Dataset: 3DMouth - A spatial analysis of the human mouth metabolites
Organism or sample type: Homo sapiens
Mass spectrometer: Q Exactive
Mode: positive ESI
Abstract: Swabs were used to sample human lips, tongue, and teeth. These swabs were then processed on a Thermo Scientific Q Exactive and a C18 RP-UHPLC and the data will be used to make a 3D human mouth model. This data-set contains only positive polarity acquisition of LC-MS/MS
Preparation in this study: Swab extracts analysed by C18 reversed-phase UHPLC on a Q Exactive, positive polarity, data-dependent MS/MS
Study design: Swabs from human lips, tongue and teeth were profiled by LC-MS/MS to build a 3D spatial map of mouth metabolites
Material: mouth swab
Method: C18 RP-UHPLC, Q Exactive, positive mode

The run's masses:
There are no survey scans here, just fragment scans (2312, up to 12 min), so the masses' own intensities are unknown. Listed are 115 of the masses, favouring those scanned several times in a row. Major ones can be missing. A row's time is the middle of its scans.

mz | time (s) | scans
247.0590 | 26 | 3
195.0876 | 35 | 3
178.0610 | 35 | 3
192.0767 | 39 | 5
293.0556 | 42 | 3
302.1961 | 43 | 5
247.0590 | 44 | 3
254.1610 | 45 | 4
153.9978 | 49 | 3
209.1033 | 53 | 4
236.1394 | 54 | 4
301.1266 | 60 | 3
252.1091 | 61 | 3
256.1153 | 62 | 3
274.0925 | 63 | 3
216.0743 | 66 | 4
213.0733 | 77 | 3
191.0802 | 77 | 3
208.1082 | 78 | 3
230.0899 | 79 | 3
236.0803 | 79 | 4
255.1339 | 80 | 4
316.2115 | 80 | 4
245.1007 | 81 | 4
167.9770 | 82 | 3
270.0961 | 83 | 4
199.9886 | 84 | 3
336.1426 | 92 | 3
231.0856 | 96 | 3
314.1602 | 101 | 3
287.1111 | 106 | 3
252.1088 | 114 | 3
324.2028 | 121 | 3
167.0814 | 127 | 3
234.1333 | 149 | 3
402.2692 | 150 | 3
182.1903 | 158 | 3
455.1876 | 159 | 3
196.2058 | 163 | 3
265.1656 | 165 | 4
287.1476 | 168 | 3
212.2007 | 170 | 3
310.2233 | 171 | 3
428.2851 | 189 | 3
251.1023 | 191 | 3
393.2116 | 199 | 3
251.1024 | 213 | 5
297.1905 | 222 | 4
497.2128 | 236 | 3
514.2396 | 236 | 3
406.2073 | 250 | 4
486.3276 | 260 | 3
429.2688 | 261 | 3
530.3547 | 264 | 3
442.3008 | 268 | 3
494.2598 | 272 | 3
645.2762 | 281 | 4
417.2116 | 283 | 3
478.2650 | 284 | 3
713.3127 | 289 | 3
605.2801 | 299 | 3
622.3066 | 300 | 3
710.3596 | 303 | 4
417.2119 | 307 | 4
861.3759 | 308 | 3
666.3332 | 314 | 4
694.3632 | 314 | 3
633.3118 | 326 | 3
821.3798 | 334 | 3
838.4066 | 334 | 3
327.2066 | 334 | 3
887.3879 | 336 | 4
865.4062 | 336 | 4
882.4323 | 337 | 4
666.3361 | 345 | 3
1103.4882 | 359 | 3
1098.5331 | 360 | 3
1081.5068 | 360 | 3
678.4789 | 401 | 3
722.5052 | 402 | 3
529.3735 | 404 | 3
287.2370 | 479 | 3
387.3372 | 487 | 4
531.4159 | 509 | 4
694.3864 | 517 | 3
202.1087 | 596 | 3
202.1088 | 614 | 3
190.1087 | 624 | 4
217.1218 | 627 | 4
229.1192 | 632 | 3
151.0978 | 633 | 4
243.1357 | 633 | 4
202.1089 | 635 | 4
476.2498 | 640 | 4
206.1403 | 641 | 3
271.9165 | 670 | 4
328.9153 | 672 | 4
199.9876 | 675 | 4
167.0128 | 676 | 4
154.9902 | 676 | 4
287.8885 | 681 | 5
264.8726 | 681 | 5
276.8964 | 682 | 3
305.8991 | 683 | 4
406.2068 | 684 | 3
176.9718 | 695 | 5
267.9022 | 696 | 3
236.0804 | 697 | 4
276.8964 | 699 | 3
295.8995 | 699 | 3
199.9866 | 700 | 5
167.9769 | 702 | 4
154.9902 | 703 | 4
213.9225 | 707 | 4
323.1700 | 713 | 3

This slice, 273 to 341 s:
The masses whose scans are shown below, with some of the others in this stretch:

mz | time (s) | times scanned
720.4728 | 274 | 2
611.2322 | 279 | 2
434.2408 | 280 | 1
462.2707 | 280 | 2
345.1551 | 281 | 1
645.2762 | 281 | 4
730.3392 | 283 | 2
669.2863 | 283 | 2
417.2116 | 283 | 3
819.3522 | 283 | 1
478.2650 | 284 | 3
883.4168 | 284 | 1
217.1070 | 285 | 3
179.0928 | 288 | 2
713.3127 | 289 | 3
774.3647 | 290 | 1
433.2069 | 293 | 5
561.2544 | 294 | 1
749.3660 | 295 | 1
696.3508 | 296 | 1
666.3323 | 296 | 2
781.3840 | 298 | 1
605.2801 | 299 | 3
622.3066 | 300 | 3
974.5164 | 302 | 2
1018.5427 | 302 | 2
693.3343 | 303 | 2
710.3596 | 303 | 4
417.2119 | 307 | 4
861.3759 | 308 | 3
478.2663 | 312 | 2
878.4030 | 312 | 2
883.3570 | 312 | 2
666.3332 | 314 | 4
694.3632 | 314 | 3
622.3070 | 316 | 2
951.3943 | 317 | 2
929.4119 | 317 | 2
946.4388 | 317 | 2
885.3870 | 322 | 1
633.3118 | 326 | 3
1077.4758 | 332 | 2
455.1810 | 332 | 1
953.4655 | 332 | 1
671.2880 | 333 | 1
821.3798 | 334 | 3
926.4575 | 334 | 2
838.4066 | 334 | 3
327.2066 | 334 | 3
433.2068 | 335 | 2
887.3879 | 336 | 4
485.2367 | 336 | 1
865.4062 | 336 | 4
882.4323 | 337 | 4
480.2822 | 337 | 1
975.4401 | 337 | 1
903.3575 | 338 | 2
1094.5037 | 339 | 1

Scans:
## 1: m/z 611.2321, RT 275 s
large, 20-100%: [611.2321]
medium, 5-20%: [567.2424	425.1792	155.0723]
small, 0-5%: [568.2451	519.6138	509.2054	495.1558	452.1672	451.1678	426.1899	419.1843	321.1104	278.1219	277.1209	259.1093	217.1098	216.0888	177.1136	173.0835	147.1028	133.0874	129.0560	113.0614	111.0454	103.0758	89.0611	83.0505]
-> Level 4: C33H33F3N2O6 | [M+H]+.
Assigned peaks:
  m/z 83.0505 C5H7O+
  m/z 103.0758 C5H11O2+
  m/z 113.0614 C6H9O2+
  m/z 129.0560 C6H9O3+
  m/z 147.1028 C7H15O3+
  m/z 611.2321 C33H34F3N2O6+ (precursor)

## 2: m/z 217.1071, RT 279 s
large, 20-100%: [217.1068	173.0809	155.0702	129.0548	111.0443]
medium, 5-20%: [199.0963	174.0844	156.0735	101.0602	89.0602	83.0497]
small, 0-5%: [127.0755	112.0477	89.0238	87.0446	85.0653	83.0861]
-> Ion formula C10H17O5+; adduct and structure open. May be an in-source fragment.
Assigned peaks:
  m/z 83.0497 C5H7O+
  m/z 85.0653 C5H9O+
  m/z 87.0446 C4H7O2+
  m/z 89.0602 C4H9O2+
  m/z 101.0602 C5H9O2+
  m/z 111.0443 C6H7O2+
  m/z 127.0755 C7H11O2+
  m/z 129.0548 C6H9O3+
  m/z 173.0809 C8H13O4+
  m/z 199.0963 C10H15O4+
  m/z 217.1068 C10H17O5+ (precursor)

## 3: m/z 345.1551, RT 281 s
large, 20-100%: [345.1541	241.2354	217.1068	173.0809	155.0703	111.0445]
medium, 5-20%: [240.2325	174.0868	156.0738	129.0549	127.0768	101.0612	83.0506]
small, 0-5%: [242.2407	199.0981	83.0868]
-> Ion formula C16H25O8+; adduct and structure open.
Assigned peaks:
  m/z 83.0506 C5H7O+
  m/z 101.0612 C5H9O2+
  m/z 111.0445 C6H7O2+
  m/z 127.0768 C7H11O2+
  m/z 129.0549 C6H9O3+
  m/z 173.0809 C8H13O4+
  m/z 199.0981 C10H15O4+
  m/z 217.1068 C10H17O5+
  m/z 345.1541 C16H25O8+ (precursor)

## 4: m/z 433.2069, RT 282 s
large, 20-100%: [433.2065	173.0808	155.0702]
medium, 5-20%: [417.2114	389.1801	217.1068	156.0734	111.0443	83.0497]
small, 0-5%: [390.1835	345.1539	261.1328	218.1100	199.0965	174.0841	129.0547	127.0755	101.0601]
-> Ion formula C20H33O10+; adduct and structure open. May be an in-source fragment.
Assigned peaks:
  m/z 83.0497 C5H7O+
  m/z 111.0443 C6H7O2+
  m/z 127.0755 C7H11O2+
  m/z 173.0808 C8H13O4+
  m/z 217.1068 C10H17O5+
  m/z 389.1801 C18H29O9+
  m/z 433.2065 C20H33O10+ (precursor)

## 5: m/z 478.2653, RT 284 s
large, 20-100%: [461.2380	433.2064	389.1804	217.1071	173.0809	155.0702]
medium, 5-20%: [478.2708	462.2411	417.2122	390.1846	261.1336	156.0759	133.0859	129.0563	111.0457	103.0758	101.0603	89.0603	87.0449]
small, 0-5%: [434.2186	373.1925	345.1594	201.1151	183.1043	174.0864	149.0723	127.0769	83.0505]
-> Ion C22H40NO10+, likely [M+NH4]+ of C22H36O10; structure open.
Assigned peaks:
  m/z 83.0505 C5H7O+
  m/z 87.0449 C4H7O2+
  m/z 89.0603 C4H9O2+
  m/z 101.0603 C5H9O2+
  m/z 103.0758 C5H11O2+
  m/z 111.0457 C6H7O2+
  m/z 129.0563 C6H9O3+
  m/z 173.0809 C8H13O4+
  m/z 217.1071 C10H17O5+
  m/z 261.1336 C12H21O6+
  m/z 389.1804 C18H29O9+
  m/z 417.2122 C20H33O9+
  m/z 433.2064 C20H33O10+
  m/z 461.2380 C22H37O10+
  m/z 478.2708 C22H40NO10+ (precursor)

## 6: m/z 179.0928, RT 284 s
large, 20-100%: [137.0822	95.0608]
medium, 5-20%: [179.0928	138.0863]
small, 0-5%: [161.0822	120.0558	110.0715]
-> Ion C8H11N4O+, likely [M+H]+ of C8H10N4O; structure open.
Assigned peaks:
  m/z 95.0608 C5H7N2+
  m/z 120.0558 C6H6N3+
  m/z 137.0822 C6H9N4+
  m/z 179.0928 C8H11N4O+ (precursor)

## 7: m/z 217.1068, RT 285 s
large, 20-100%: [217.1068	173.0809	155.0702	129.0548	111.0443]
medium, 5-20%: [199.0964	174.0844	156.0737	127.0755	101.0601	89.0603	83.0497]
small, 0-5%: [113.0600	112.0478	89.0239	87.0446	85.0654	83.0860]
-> Ion formula C10H17O5+; adduct and structure open. May be an in-source fragment.
Assigned peaks:
  m/z 83.0497 C5H7O+
  m/z 89.0603 C4H9O2+
  m/z 101.0601 C5H9O2+
  m/z 111.0443 C6H7O2+
  m/z 127.0755 C7H11O2+
  m/z 129.0548 C6H9O3+
  m/z 173.0809 C8H13O4+
  m/z 199.0964 C10H15O4+
  m/z 217.1068 C10H17O5+ (precursor)

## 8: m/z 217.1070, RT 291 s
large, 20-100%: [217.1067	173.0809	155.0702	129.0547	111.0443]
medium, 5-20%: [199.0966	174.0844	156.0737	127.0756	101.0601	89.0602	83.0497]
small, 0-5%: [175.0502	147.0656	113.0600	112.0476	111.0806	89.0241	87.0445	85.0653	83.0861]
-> Ion formula C10H17O5+; adduct and structure open. May be an in-source fragment.
Assigned peaks:
  m/z 83.0497 C5H7O+
  m/z 87.0445 C4H7O2+
  m/z 89.0602 C4H9O2+
  m/z 101.0601 C5H9O2+
  m/z 111.0443 C6H7O2+
  m/z 127.0756 C7H11O2+
  m/z 129.0547 C6H9O3+
  m/z 173.0809 C8H13O4+
  m/z 199.0966 C10H15O4+
  m/z 217.1067 C10H17O5+ (precursor)

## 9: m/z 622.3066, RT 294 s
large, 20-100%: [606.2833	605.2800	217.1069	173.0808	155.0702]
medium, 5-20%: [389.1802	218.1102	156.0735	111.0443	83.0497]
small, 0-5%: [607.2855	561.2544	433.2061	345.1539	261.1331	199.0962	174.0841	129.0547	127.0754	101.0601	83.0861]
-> Ion formula C28H48NO14+; adduct and structure open.
Assigned peaks:
  m/z 83.0497 C5H7O+
  m/z 111.0443 C6H7O2+
  m/z 127.0754 C7H11O2+
  m/z 173.0808 C8H13O4+
  m/z 217.1069 C10H17O5+
  m/z 389.1802 C18H29O9+
  m/z 605.2800 C28H45O14+

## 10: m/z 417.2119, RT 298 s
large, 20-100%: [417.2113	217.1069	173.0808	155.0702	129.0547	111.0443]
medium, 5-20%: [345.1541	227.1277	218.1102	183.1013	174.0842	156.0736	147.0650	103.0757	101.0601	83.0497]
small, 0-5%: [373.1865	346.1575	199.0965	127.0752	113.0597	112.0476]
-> Ion formula C20H33O9+; adduct and structure open. May be an in-source fragment.
Assigned peaks:
  m/z 83.0497 C5H7O+
  m/z 101.0601 C5H9O2+
  m/z 103.0757 C5H11O2+
  m/z 111.0443 C6H7O2+
  m/z 127.0752 C7H11O2+
  m/z 129.0547 C6H9O3+
  m/z 147.0650 C6H11O4+
  m/z 173.0808 C8H13O4+
  m/z 183.1013 C10H15O3+
  m/z 217.1069 C10H17O5+
  m/z 227.1277 C12H19O4+
  m/z 345.1541 C16H25O8+
  m/z 417.2113 C20H33O9+ (precursor)

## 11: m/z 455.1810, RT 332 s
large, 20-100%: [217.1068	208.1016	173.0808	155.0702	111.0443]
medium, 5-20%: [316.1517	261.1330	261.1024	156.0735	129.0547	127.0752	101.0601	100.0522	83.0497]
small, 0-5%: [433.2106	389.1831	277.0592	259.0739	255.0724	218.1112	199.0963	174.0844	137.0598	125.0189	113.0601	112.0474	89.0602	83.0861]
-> Ranked ion formulas (unconfirmed): C24H27N2O7+ 0.19.

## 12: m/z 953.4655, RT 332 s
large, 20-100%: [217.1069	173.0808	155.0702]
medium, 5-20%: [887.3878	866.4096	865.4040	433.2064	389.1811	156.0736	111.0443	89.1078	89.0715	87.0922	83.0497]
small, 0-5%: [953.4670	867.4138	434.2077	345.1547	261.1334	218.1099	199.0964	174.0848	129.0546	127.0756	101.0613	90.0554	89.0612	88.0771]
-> Best ion formula, uncertain: C44H73O22+. This ion alone may not settle the call.
Assigned peaks:
  m/z 83.0497 C5H7O+
  m/z 111.0443 C6H7O2+
  m/z 127.0756 C7H11O2+
  m/z 129.0546 C6H9O3+
  m/z 173.0808 C8H13O4+
  m/z 217.1069 C10H17O5+
  m/z 261.1334 C12H21O6+
  m/z 389.1811 C18H29O9+
  m/z 865.4040 C40H65O20+
  m/z 887.3878 C42H63O20+
  m/z 953.4670 C44H73O22+ (precursor)

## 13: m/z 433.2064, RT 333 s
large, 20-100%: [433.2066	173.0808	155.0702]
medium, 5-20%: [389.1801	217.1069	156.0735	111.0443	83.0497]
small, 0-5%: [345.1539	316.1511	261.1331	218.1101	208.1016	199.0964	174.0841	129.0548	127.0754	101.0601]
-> [M+H]+ of C20H32O10; best candidate, uncertain: 1,4,7,14,17,20-hexaoxacyclohexacosane-8,13,21,26-tetrone, O=C1CCCCC(=O)OCCOCCOC(=O)CCCCC(=O)OCCOCCO1. Likely class: Carboxylic acids and derivatives.
Assigned peaks:
  m/z 83.0497 C5H7O+
  m/z 111.0443 C6H7O2+
  m/z 127.0754 C7H11O2+
  m/z 173.0808 C8H13O4+
  m/z 217.1069 C10H17O5+
  m/z 389.1801 C18H29O9+
  m/z 433.2066 C20H33O10+ (precursor)
Structure candidates for C20H32O10 [M+H]+, most likely first:
  1,4,7,14,17,20-hexaoxacyclohexacosane-8,13,21,26-tetrone, O=C1CCCCC(=O)OCCOCCOC(=O)CCCCC(=O)OCCOCCO1 (0.67)
  none of these (0.33)

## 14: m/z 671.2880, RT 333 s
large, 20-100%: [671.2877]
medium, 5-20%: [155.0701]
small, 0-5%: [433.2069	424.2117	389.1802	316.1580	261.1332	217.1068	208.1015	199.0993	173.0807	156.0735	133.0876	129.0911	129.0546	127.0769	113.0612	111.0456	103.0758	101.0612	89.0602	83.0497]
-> Ion C30H48NaO15+, likely [M+Na]+ of C30H48O15; structure open. Likely class: Carboxylic acids and derivatives. This ion alone may not settle the call.
Assigned peaks:
  m/z 83.0497 C5H7O+
  m/z 89.0602 C4H9O2+
  m/z 101.0612 C5H9O2+
  m/z 103.0758 C5H11O2+
  m/z 111.0456 C6H7O2+
  m/z 127.0769 C7H11O2+
  m/z 129.0546 C6H9O3+
  m/z 129.0911 C7H13O2+
  m/z 671.2877 C30H48NaO15+ (precursor)

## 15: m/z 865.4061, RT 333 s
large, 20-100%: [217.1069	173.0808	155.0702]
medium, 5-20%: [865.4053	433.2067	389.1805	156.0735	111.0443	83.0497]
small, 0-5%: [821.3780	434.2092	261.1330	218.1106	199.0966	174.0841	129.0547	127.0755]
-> Best ion formula, uncertain: C40H65O20+.
Assigned peaks:
  m/z 83.0497 C5H7O+
  m/z 111.0443 C6H7O2+
  m/z 173.0808 C8H13O4+
  m/z 217.1069 C10H17O5+
  m/z 389.1805 C18H29O9+
  m/z 865.4053 C40H65O20+ (precursor)

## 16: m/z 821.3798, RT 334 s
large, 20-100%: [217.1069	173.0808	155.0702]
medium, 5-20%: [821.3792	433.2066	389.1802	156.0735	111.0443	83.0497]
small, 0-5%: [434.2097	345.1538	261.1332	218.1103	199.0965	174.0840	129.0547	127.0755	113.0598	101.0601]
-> Best ion formula, uncertain: C38H61O19+.
Assigned peaks:
  m/z 83.0497 C5H7O+
  m/z 111.0443 C6H7O2+
  m/z 127.0755 C7H11O2+
  m/z 173.0808 C8H13O4+
  m/z 217.1069 C10H17O5+
  m/z 821.3792 C38H61O19+ (precursor)
Structure candidates for C38H60O19 [M+H]+, most likely first:
  O=C1CCCCC(=O)OCCOCCOC(=O)CCCCC(=O)OCCOC(=O)CCCCC(=O)OCCOCCOC(=O)CCCCC(=O)OCCOCCO1 (in silico) (0.18)
  none of these (0.82)

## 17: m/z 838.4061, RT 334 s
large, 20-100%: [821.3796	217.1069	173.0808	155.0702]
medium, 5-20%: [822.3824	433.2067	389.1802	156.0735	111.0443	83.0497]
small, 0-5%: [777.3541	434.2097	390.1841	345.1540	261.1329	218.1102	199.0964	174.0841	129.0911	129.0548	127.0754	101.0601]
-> Ion C38H64NO19+, likely [M+NH4]+ of C38H60O19; structure open.
Assigned peaks:
  m/z 83.0497 C5H7O+
  m/z 111.0443 C6H7O2+
  m/z 173.0808 C8H13O4+
  m/z 217.1069 C10H17O5+
  m/z 389.1802 C18H29O9+
  m/z 821.3796 C38H61O19+

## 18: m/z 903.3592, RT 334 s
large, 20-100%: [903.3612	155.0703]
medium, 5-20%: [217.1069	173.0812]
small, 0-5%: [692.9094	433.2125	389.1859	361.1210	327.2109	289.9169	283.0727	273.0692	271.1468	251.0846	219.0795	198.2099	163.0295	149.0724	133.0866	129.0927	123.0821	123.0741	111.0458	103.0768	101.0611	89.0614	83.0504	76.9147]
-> Ion C40H64KO20+, likely [M+K]+ of C40H64O20; structure open. This ion alone may not settle the call.
Assigned peaks:
  m/z 83.0504 C5H7O+
  m/z 89.0614 C4H9O2+
  m/z 101.0611 C5H9O2+
  m/z 103.0768 C5H11O2+
  m/z 111.0458 C6H7O2+
  m/z 123.0821 C8H11O+
  m/z 149.0724 C8H14K+
  m/z 173.0812 C8H13O4+
  m/z 217.1069 C10H17O5+
  m/z 903.3612 C40H64KO20+ (precursor)

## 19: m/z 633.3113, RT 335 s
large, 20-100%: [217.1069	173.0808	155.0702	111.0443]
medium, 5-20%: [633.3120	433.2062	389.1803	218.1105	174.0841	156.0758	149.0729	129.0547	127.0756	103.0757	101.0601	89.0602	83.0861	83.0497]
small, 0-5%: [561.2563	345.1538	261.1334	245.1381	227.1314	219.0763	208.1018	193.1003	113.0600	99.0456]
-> Best ion formula, uncertain: C30H49O14+.
Assigned peaks:
  m/z 83.0497 C5H7O+
  m/z 83.0861 C6H11+
  m/z 89.0602 C4H9O2+
  m/z 101.0601 C5H9O2+
  m/z 103.0757 C5H11O2+
  m/z 111.0443 C6H7O2+
  m/z 127.0756 C7H11O2+
  m/z 129.0547 C6H9O3+
  m/z 173.0808 C8H13O4+
  m/z 217.1069 C10H17O5+
  m/z 261.1334 C12H21O6+
  m/z 389.1803 C18H29O9+
  m/z 433.2062 C20H33O10+
  m/z 633.3120 C30H49O14+ (precursor)

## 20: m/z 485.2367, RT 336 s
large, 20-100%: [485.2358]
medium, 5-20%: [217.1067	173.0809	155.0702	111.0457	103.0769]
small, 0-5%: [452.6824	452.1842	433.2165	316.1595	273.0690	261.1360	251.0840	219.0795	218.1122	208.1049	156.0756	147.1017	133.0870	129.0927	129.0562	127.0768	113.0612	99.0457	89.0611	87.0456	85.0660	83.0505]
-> Fragments with one fitting formula: 129.0927 C7H13O2+, 111.0457 C6H7O2+, 99.0457 C5H7O2+, 89.0611 C4H9O2+, 87.0456 C4H7O2+.

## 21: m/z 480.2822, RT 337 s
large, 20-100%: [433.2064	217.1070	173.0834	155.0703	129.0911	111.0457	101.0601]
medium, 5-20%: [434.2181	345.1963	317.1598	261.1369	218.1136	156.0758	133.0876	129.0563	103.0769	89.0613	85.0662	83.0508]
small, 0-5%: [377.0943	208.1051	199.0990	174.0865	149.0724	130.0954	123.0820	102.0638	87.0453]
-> Best ion formula, uncertain: C22H42NO10+. The call may need more than this one scan.
Assigned peaks:
  m/z 83.0508 C5H7O+
  m/z 85.0662 C5H9O+
  m/z 89.0613 C4H9O2+
  m/z 101.0601 C5H9O2+
  m/z 103.0769 C5H11O2+
  m/z 111.0457 C6H7O2+
  m/z 129.0563 C6H9O3+
  m/z 129.0911 C7H13O2+
  m/z 217.1070 C10H17O5+
  m/z 317.1598 C15H25O7+

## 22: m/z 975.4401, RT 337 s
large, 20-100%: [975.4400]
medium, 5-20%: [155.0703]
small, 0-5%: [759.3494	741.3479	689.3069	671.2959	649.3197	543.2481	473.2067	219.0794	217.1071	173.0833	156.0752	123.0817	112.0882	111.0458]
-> Best ion formula, uncertain: C44H72NaO22+. This ion alone may not settle the call.
Assigned peaks:
  m/z 111.0458 C6H7O2+
  m/z 123.0817 C8H11O+
  m/z 975.4400 C44H72NaO22+ (precursor)

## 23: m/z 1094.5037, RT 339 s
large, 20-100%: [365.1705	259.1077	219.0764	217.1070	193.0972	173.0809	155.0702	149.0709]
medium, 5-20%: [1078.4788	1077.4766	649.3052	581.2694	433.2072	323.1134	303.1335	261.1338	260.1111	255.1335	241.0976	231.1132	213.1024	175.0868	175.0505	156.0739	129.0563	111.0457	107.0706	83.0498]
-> Neutral losses: NH3 to 1077.4766. Fragments with one fitting formula: 111.0457 C6H7O2+, 107.0706 C4H11O3+.

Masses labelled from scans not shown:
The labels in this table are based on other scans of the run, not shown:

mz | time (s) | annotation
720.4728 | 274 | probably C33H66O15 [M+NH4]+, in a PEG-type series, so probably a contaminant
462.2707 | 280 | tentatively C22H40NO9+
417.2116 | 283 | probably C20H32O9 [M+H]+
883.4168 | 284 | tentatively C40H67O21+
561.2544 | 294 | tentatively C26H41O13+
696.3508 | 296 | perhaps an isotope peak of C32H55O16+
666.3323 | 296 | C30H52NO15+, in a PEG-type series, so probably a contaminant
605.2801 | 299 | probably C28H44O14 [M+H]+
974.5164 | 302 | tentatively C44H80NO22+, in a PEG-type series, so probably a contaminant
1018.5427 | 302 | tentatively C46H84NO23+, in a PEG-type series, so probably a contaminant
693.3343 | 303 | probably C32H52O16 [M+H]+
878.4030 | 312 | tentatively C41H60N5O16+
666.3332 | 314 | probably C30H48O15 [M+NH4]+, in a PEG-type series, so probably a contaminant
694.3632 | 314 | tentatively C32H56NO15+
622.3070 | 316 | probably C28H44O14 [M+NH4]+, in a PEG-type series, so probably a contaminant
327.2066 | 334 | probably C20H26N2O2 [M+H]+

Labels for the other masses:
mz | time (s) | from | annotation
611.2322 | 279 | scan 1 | probably C33H33F3N2O6 [M+H]+
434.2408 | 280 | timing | probably [M+NH4]+ of the molecule that gives 417.2116 (C20H32O9)
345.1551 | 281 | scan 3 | C16H25O8+
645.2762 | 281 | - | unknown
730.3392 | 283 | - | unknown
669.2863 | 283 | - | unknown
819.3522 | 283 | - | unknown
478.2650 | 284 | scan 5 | probably C22H36O10 [M+NH4]+
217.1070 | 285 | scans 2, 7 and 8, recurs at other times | C10H17O5+ (perhaps background, or a peak's tail)
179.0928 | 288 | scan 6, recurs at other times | probably C8H10N4O [M+H]+ (perhaps background, or a peak's tail)
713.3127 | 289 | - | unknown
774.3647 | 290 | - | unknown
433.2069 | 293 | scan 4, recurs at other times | C20H33O10+ (perhaps background, or a peak's tail)
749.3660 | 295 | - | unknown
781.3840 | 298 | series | probably a PEG-type polymer or detergent, one of a series with steps of C2H4O
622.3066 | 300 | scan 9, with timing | probably [M+NH4]+ of the molecule that gives 605.2801 (C28H44O14)
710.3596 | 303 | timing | probably [M+NH4]+ of the molecule that gives 693.3343 (C32H52O16)
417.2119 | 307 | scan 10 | C20H33O9+
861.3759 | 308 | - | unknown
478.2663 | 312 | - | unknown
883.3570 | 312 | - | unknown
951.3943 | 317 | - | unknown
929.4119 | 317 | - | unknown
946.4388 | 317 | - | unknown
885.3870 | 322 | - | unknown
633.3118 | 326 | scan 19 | tentatively C30H49O14+
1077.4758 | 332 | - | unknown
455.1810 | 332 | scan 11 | unknown
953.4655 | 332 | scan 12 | tentatively C44H73O22+, in a PEG-type series, so probably a contaminant
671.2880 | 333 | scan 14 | probably C30H48O15 [M+Na]+
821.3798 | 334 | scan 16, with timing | probably [M+H]+ of the molecule that gives 838.4066 (C38H60O19)
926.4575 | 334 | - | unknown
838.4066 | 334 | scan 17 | probably C38H60O19 [M+NH4]+
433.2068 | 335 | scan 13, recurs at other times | tentatively 1,4,7,14,17,20-hexaoxacyclohexacosane-8,13,21,26-tetrone, C20H32O10 [M+H]+, usually a lab contaminant (perhaps background, or a peak's tail)
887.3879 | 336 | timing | probably [M+Na]+ of the molecule that gives 903.3575 (C40H64O20)
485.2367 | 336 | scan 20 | unknown
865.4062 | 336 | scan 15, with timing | probably [M+H]+ of the molecule that gives 903.3575 (C40H64O20)
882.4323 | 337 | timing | probably [M+NH4]+ of the molecule that gives 903.3575 (C40H64O20)
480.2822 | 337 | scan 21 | tentatively C22H42NO10+
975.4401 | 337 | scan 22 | tentatively C44H72NaO22+
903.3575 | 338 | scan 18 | probably C40H64O20 [M+K]+
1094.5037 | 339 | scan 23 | unknown

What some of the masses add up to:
- At 283 s, 2 masses probably come from one molecule, C20H32O9: 417.2116 [M+H]+ and 434.2408 [M+NH4]+.
- At 299 s, 2 masses probably come from one molecule, C28H44O14: 605.2801 [M+H]+ and 622.3066 [M+NH4]+.
- At 303 s, 2 masses probably come from one molecule, C32H52O16: 693.3343 [M+H]+ and 710.3596 [M+NH4]+.
- At 334 s, 2 masses probably come from one molecule, C38H60O19: 838.4066 [M+NH4]+ and 821.3798 [M+H]+.
- At 338 s, 4 masses probably come from one molecule, C40H64O20: 903.3575 [M+K]+, 865.4062 [M+H]+, 887.3879 [M+Na]+ and 882.4323 [M+NH4]+.